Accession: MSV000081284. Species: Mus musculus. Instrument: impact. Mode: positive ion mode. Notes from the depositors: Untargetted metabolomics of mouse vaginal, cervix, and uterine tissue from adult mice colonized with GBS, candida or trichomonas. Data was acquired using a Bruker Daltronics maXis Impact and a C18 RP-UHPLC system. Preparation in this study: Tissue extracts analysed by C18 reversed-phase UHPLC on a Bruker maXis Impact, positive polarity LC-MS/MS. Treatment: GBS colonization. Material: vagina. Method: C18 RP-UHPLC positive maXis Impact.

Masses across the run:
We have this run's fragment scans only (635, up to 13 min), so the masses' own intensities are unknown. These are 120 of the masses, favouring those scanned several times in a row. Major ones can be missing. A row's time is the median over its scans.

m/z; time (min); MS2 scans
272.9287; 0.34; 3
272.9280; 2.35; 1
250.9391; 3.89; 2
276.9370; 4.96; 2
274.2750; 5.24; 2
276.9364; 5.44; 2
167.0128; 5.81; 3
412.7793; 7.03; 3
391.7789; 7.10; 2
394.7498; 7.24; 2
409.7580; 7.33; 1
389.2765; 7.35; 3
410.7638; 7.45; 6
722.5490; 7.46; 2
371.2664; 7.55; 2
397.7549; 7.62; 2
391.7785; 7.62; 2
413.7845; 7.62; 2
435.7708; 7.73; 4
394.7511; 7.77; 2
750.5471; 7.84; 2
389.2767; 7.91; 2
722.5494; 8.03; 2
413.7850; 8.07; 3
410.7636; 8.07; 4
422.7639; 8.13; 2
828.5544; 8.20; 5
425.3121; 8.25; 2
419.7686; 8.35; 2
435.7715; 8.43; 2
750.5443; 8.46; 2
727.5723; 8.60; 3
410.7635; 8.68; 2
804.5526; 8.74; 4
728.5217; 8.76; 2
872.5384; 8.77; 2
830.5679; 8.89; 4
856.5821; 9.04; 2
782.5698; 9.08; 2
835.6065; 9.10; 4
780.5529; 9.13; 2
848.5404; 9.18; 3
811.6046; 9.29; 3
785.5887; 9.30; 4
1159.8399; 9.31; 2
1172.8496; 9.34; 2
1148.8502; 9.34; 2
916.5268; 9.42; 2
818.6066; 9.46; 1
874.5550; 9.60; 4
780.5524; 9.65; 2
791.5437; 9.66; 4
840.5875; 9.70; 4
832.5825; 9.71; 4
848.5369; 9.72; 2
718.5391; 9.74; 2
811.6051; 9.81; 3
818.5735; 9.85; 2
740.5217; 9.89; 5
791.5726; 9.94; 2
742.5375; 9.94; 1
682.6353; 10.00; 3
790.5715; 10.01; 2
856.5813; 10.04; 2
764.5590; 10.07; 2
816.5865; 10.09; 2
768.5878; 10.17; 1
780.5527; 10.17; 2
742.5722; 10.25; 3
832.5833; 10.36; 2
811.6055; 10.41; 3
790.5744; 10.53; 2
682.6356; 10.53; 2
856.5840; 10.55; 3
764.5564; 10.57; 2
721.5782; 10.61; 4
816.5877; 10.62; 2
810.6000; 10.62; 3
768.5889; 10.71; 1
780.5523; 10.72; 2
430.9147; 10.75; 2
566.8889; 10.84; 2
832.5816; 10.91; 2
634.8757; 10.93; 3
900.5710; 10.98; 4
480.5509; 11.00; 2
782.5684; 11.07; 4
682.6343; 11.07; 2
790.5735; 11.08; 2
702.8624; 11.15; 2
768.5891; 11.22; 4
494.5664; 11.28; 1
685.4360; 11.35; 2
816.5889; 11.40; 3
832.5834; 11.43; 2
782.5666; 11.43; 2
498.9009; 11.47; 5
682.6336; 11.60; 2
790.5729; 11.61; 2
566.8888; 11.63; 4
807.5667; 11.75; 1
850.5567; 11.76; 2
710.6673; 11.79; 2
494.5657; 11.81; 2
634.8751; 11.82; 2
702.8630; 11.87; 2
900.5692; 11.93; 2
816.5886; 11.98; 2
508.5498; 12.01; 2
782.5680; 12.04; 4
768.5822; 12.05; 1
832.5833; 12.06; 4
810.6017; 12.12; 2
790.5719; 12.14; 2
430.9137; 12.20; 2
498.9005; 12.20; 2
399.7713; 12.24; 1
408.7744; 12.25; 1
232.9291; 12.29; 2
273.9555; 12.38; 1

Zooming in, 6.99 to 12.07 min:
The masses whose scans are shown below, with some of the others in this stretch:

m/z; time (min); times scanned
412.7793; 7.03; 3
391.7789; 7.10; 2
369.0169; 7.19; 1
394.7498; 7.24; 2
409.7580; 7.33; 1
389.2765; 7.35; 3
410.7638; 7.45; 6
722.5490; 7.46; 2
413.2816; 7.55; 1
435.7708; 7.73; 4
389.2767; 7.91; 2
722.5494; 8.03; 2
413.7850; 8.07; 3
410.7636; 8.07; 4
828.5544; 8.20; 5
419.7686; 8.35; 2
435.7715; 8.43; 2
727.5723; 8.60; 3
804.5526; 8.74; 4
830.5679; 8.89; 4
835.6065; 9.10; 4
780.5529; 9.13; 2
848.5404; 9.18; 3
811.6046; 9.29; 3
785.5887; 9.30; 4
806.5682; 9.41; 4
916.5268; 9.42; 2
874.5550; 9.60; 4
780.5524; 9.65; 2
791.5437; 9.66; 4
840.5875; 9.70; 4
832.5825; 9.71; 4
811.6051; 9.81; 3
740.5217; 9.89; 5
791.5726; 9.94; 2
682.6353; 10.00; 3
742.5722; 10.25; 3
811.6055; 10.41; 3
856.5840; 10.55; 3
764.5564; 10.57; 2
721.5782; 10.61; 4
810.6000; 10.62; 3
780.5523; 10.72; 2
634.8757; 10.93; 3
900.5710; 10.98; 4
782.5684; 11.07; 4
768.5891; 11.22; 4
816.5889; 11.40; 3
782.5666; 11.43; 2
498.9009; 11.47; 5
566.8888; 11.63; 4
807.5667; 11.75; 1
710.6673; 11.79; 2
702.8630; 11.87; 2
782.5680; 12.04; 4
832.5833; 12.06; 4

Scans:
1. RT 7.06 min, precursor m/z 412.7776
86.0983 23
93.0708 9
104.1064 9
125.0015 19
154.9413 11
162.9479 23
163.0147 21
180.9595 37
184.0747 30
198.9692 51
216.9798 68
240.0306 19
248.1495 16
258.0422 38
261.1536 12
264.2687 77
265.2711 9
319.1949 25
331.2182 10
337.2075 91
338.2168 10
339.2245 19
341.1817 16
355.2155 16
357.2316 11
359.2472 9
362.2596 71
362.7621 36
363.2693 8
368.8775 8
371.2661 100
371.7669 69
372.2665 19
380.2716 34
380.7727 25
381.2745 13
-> No confident match or formula.

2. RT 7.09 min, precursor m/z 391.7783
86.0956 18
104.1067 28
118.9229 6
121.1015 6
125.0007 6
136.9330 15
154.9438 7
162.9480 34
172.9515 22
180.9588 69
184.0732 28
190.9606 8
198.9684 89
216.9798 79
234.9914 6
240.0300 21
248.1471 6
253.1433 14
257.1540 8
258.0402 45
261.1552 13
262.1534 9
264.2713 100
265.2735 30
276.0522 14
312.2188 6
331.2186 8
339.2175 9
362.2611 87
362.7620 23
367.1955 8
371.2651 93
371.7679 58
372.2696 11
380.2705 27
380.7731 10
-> Unassigned.

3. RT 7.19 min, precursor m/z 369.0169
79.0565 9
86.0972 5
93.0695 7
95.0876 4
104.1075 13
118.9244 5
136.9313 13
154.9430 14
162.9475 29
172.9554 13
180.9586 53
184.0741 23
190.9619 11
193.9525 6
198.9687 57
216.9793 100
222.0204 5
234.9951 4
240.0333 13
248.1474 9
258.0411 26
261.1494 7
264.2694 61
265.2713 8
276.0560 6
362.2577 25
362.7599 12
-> No annotation.

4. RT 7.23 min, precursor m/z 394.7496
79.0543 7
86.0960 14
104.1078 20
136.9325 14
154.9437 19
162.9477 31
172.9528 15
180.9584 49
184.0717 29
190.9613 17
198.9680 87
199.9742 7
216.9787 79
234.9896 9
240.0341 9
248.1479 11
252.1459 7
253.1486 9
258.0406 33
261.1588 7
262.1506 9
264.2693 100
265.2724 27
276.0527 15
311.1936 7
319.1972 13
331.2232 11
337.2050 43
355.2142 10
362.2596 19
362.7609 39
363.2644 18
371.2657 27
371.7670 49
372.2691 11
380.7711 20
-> Unassigned.

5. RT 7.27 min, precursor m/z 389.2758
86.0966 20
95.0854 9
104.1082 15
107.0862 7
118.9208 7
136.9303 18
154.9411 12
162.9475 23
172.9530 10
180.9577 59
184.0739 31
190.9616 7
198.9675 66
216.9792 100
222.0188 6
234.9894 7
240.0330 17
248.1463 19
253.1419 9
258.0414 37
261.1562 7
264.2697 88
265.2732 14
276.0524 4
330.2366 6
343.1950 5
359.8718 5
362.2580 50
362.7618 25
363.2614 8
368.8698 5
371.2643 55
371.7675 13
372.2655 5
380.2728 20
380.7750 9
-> Neutral losses: H2O to 371.2643.

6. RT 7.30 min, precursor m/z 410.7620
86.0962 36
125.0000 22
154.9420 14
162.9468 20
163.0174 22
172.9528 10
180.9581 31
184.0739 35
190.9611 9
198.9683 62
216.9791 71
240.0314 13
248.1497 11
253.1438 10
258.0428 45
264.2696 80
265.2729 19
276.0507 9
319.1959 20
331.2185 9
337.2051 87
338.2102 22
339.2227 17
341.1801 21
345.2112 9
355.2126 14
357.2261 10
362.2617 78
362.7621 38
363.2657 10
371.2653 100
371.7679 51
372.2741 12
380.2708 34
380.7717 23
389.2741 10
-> No confident match or formula.

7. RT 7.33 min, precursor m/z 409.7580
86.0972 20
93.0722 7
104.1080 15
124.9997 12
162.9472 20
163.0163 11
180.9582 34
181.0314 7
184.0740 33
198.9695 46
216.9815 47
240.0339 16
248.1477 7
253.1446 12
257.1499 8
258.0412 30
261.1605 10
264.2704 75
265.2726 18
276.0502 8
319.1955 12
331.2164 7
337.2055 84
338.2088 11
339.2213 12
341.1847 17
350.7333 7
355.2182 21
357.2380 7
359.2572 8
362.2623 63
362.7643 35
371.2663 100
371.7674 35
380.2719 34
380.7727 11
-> Unknown.

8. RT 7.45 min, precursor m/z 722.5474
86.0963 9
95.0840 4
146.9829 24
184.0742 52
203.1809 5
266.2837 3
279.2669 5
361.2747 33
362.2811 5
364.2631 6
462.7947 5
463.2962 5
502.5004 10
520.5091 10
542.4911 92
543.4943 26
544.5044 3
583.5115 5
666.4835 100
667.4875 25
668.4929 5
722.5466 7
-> Neutral losses: C4H8 to 666.4835.

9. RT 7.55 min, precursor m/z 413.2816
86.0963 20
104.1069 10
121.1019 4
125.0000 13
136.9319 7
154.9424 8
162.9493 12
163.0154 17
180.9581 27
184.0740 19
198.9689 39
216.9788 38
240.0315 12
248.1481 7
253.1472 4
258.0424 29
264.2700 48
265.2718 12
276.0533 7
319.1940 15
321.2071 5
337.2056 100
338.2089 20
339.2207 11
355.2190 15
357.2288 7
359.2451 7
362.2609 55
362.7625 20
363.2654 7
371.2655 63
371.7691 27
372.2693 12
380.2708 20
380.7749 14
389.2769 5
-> No annotation.

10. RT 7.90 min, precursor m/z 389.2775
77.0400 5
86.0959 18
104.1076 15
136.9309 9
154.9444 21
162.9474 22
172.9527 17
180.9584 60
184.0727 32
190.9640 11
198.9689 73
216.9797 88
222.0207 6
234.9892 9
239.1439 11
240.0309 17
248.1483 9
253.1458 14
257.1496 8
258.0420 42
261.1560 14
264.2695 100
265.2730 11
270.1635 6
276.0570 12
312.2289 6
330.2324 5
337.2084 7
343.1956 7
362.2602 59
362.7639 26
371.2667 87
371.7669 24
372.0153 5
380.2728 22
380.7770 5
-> Neutral losses: H2O to 371.2667.

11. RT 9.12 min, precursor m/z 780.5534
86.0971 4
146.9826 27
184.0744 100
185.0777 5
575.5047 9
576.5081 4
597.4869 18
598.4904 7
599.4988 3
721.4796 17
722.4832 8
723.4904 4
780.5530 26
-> Tentative composition C42H80NNaO8P+. Estimated probability 0.62. Likely class: Glycerophospholipids.
Peak assignments: 146.9826 C2H5NaO4P+; 721.4796 C39H71NaO8P+; 780.5530 C42H80NNaO8P+ precursor

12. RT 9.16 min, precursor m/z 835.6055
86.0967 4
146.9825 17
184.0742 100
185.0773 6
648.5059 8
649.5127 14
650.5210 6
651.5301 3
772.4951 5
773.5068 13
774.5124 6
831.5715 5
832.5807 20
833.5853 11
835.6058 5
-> A weak lead: PC 40:6, C48H84NO8P, [M+H]+. What was isolated is the M+1 isotope of that ion. Estimated probability 0.68.

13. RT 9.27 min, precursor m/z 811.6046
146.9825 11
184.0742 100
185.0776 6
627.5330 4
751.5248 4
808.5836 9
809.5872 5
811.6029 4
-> Lipid PC 38:4 (C46H84NO8P, [M+H]+); chains and positions are not fixed. What was isolated is the M+1 isotope of that ion. Estimated probability 0.90.

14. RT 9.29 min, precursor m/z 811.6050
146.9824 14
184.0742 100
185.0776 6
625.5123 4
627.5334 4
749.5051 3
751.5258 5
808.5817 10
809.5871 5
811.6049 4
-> Likely the lipid PC 38:4 (C46H84NO8P, [M+H]+). What was isolated is the M+1 isotope of that ion. Estimated probability 0.89.

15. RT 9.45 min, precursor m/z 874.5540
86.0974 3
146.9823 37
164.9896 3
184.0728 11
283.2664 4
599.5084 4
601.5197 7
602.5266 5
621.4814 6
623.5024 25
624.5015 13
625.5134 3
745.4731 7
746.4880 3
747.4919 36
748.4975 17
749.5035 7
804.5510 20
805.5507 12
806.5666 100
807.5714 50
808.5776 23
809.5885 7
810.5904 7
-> Tentative composition C47H82NNaO10P+. This ion alone may not settle the call. Estimated probability 0.62.
Peak assignments: 146.9823 C2H5NaO4P+; 599.5084 C39H67O4+

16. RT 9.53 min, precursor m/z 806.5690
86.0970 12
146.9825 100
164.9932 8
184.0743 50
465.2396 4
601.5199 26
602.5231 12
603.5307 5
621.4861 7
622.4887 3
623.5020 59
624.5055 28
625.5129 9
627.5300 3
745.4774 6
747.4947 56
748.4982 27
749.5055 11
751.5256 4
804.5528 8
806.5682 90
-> Tentative composition C44H82NNaO8P+. Estimated probability 0.74.
Peak assignments: 86.0970 C5H12N+; 146.9825 C2H5NaO4P+; 164.9932 C2H7NaO5P+; 747.4947 C41H73NaO8P+; 749.5055 C41H75NaO8P+; 806.5682 C44H82NNaO8P+ precursor

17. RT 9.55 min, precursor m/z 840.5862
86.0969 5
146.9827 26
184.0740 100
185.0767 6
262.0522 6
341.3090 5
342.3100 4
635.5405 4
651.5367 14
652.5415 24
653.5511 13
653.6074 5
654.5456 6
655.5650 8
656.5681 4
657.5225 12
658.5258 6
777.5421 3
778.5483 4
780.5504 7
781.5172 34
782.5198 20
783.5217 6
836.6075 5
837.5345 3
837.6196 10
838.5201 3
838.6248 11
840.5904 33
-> Tentative composition C48H84NNaO7P+. This ion alone may not settle the call. Estimated probability 0.83.
Peak assignments: 86.0969 C5H12N+; 146.9827 C2H5NaO4P+; 778.5483 C46H78NNaO5P+; 781.5172 C45H75NaO7P+; 782.5198 C45H76NaO7P+•; 840.5904 C48H84NNaO7P+ precursor

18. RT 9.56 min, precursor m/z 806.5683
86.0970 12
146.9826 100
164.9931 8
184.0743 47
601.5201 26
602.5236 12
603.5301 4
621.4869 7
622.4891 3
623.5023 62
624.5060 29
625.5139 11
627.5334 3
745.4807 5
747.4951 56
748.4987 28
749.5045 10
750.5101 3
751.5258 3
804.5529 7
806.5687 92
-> Tentative composition C44H82NNaO8P+. Estimated probability 0.74. Likely class: Glycerophospholipids.
Peak assignments: 86.0970 C5H12N+; 146.9826 C2H5NaO4P+; 164.9931 C2H7NaO5P+; 747.4951 C41H73NaO8P+; 806.5687 C44H82NNaO8P+ precursor

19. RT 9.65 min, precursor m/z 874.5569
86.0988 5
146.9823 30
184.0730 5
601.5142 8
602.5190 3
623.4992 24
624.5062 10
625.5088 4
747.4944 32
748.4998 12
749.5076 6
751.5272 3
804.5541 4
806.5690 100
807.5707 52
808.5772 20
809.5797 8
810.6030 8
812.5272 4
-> Tentative composition C47H82NNaO10P+. This ion alone may not settle the call. Estimated probability 0.72.
Peak assignments: 146.9823 C2H5NaO4P+

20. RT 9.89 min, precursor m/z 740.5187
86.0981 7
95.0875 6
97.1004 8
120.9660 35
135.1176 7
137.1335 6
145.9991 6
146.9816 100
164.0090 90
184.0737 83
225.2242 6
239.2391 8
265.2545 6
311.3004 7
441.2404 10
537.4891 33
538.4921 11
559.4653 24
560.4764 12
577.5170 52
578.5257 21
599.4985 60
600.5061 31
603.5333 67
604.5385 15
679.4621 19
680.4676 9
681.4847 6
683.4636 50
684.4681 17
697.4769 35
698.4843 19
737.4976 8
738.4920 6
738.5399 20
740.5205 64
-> Tentative composition C41H75NO8P+. Estimated probability 0.76.
Peak assignments: 97.1004 C7H13+; 135.1176 C10H15+; 137.1335 C10H17+; 265.2545 C18H33O+; 441.2404 C23H38O6P+; 537.4891 C34H65O4+; 577.5170 C37H69O4+; 603.5333 C39H71O4+; 679.4621 C38H66NO7P+•; 681.4847 C39H70O7P+; 683.4636 C38H68O8P+; 697.4769 C39H70O8P+; 698.4843 C39H71O8P+•; 740.5205 C41H75NO8P+ precursor

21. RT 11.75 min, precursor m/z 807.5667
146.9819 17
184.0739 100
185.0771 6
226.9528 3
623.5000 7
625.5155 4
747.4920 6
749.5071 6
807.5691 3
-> A weak lead: PC 38:6, C46H80NO8P, [M+H]+. What was isolated is the M+1 isotope of that ion. Estimated probability 0.59.

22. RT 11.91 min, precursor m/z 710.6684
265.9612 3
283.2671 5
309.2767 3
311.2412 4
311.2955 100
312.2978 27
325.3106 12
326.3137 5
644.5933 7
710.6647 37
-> Formula candidates: C44H88NO5+, score 0.38.

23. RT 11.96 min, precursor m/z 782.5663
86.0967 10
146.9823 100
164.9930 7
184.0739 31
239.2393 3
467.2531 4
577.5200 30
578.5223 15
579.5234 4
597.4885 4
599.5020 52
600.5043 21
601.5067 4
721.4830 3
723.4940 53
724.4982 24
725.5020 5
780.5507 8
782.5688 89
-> Likely the lipid PC 34:1 (C42H82NO8P, [M+Na]+). Estimated probability 0.85.
Peak assignments: 86.0967 C5H12N+; 146.9823 C2H5NaO4P+; 164.9930 C2H7NaO5P+; 467.2531 C23H41NaO6P+; 723.4940 C39H73NaO8P+; 782.5688 C42H82NNaO8P+ precursor

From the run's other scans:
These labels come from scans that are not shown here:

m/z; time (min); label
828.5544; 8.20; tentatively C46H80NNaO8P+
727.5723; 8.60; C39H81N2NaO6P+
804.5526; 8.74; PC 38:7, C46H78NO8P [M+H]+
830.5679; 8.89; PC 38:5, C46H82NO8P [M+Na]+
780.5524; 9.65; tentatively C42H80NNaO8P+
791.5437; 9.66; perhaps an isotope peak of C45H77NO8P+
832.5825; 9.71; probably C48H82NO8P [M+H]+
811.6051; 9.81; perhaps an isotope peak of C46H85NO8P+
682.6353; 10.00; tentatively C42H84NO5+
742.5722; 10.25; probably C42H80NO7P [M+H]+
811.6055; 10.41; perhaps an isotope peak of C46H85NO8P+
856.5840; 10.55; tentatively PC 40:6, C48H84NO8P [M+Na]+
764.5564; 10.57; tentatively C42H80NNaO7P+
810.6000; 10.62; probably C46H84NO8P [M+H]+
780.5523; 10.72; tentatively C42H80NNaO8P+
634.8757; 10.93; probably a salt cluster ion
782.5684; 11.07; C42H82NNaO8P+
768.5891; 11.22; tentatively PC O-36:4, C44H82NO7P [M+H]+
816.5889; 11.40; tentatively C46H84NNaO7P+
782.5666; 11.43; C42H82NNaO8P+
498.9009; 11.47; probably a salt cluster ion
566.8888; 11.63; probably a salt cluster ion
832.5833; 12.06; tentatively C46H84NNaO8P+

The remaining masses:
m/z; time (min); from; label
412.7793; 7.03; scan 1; unlabelled
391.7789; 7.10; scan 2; unlabelled
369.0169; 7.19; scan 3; unlabelled
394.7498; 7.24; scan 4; unlabelled
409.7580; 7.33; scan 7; unlabelled
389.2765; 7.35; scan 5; unlabelled
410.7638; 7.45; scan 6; unlabelled
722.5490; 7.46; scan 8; unlabelled
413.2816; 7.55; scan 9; unlabelled
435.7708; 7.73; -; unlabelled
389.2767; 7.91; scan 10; unlabelled
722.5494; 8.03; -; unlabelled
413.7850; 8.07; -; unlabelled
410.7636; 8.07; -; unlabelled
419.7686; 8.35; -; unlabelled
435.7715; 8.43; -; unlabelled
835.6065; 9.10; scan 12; perhaps an isotope peak of C48H85NO8P+
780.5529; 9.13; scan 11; tentatively C42H80NNaO8P+
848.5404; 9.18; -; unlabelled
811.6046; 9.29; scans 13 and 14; perhaps an isotope peak of C46H85NO8P+
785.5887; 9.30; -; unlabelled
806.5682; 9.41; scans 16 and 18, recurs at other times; tentatively C44H82NNaO8P+ (perhaps background, or a peak's tail)
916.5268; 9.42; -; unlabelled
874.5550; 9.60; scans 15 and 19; tentatively C47H82NNaO10P+
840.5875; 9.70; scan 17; tentatively C48H84NNaO7P+
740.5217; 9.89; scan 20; tentatively C41H75NO8P+
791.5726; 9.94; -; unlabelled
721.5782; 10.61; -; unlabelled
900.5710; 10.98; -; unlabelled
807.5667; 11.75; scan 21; perhaps an isotope peak of C46H81NO8P+
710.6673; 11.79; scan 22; unlabelled
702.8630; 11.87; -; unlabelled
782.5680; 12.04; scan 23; likely PC 34:1, C42H82NO8P [M+Na]+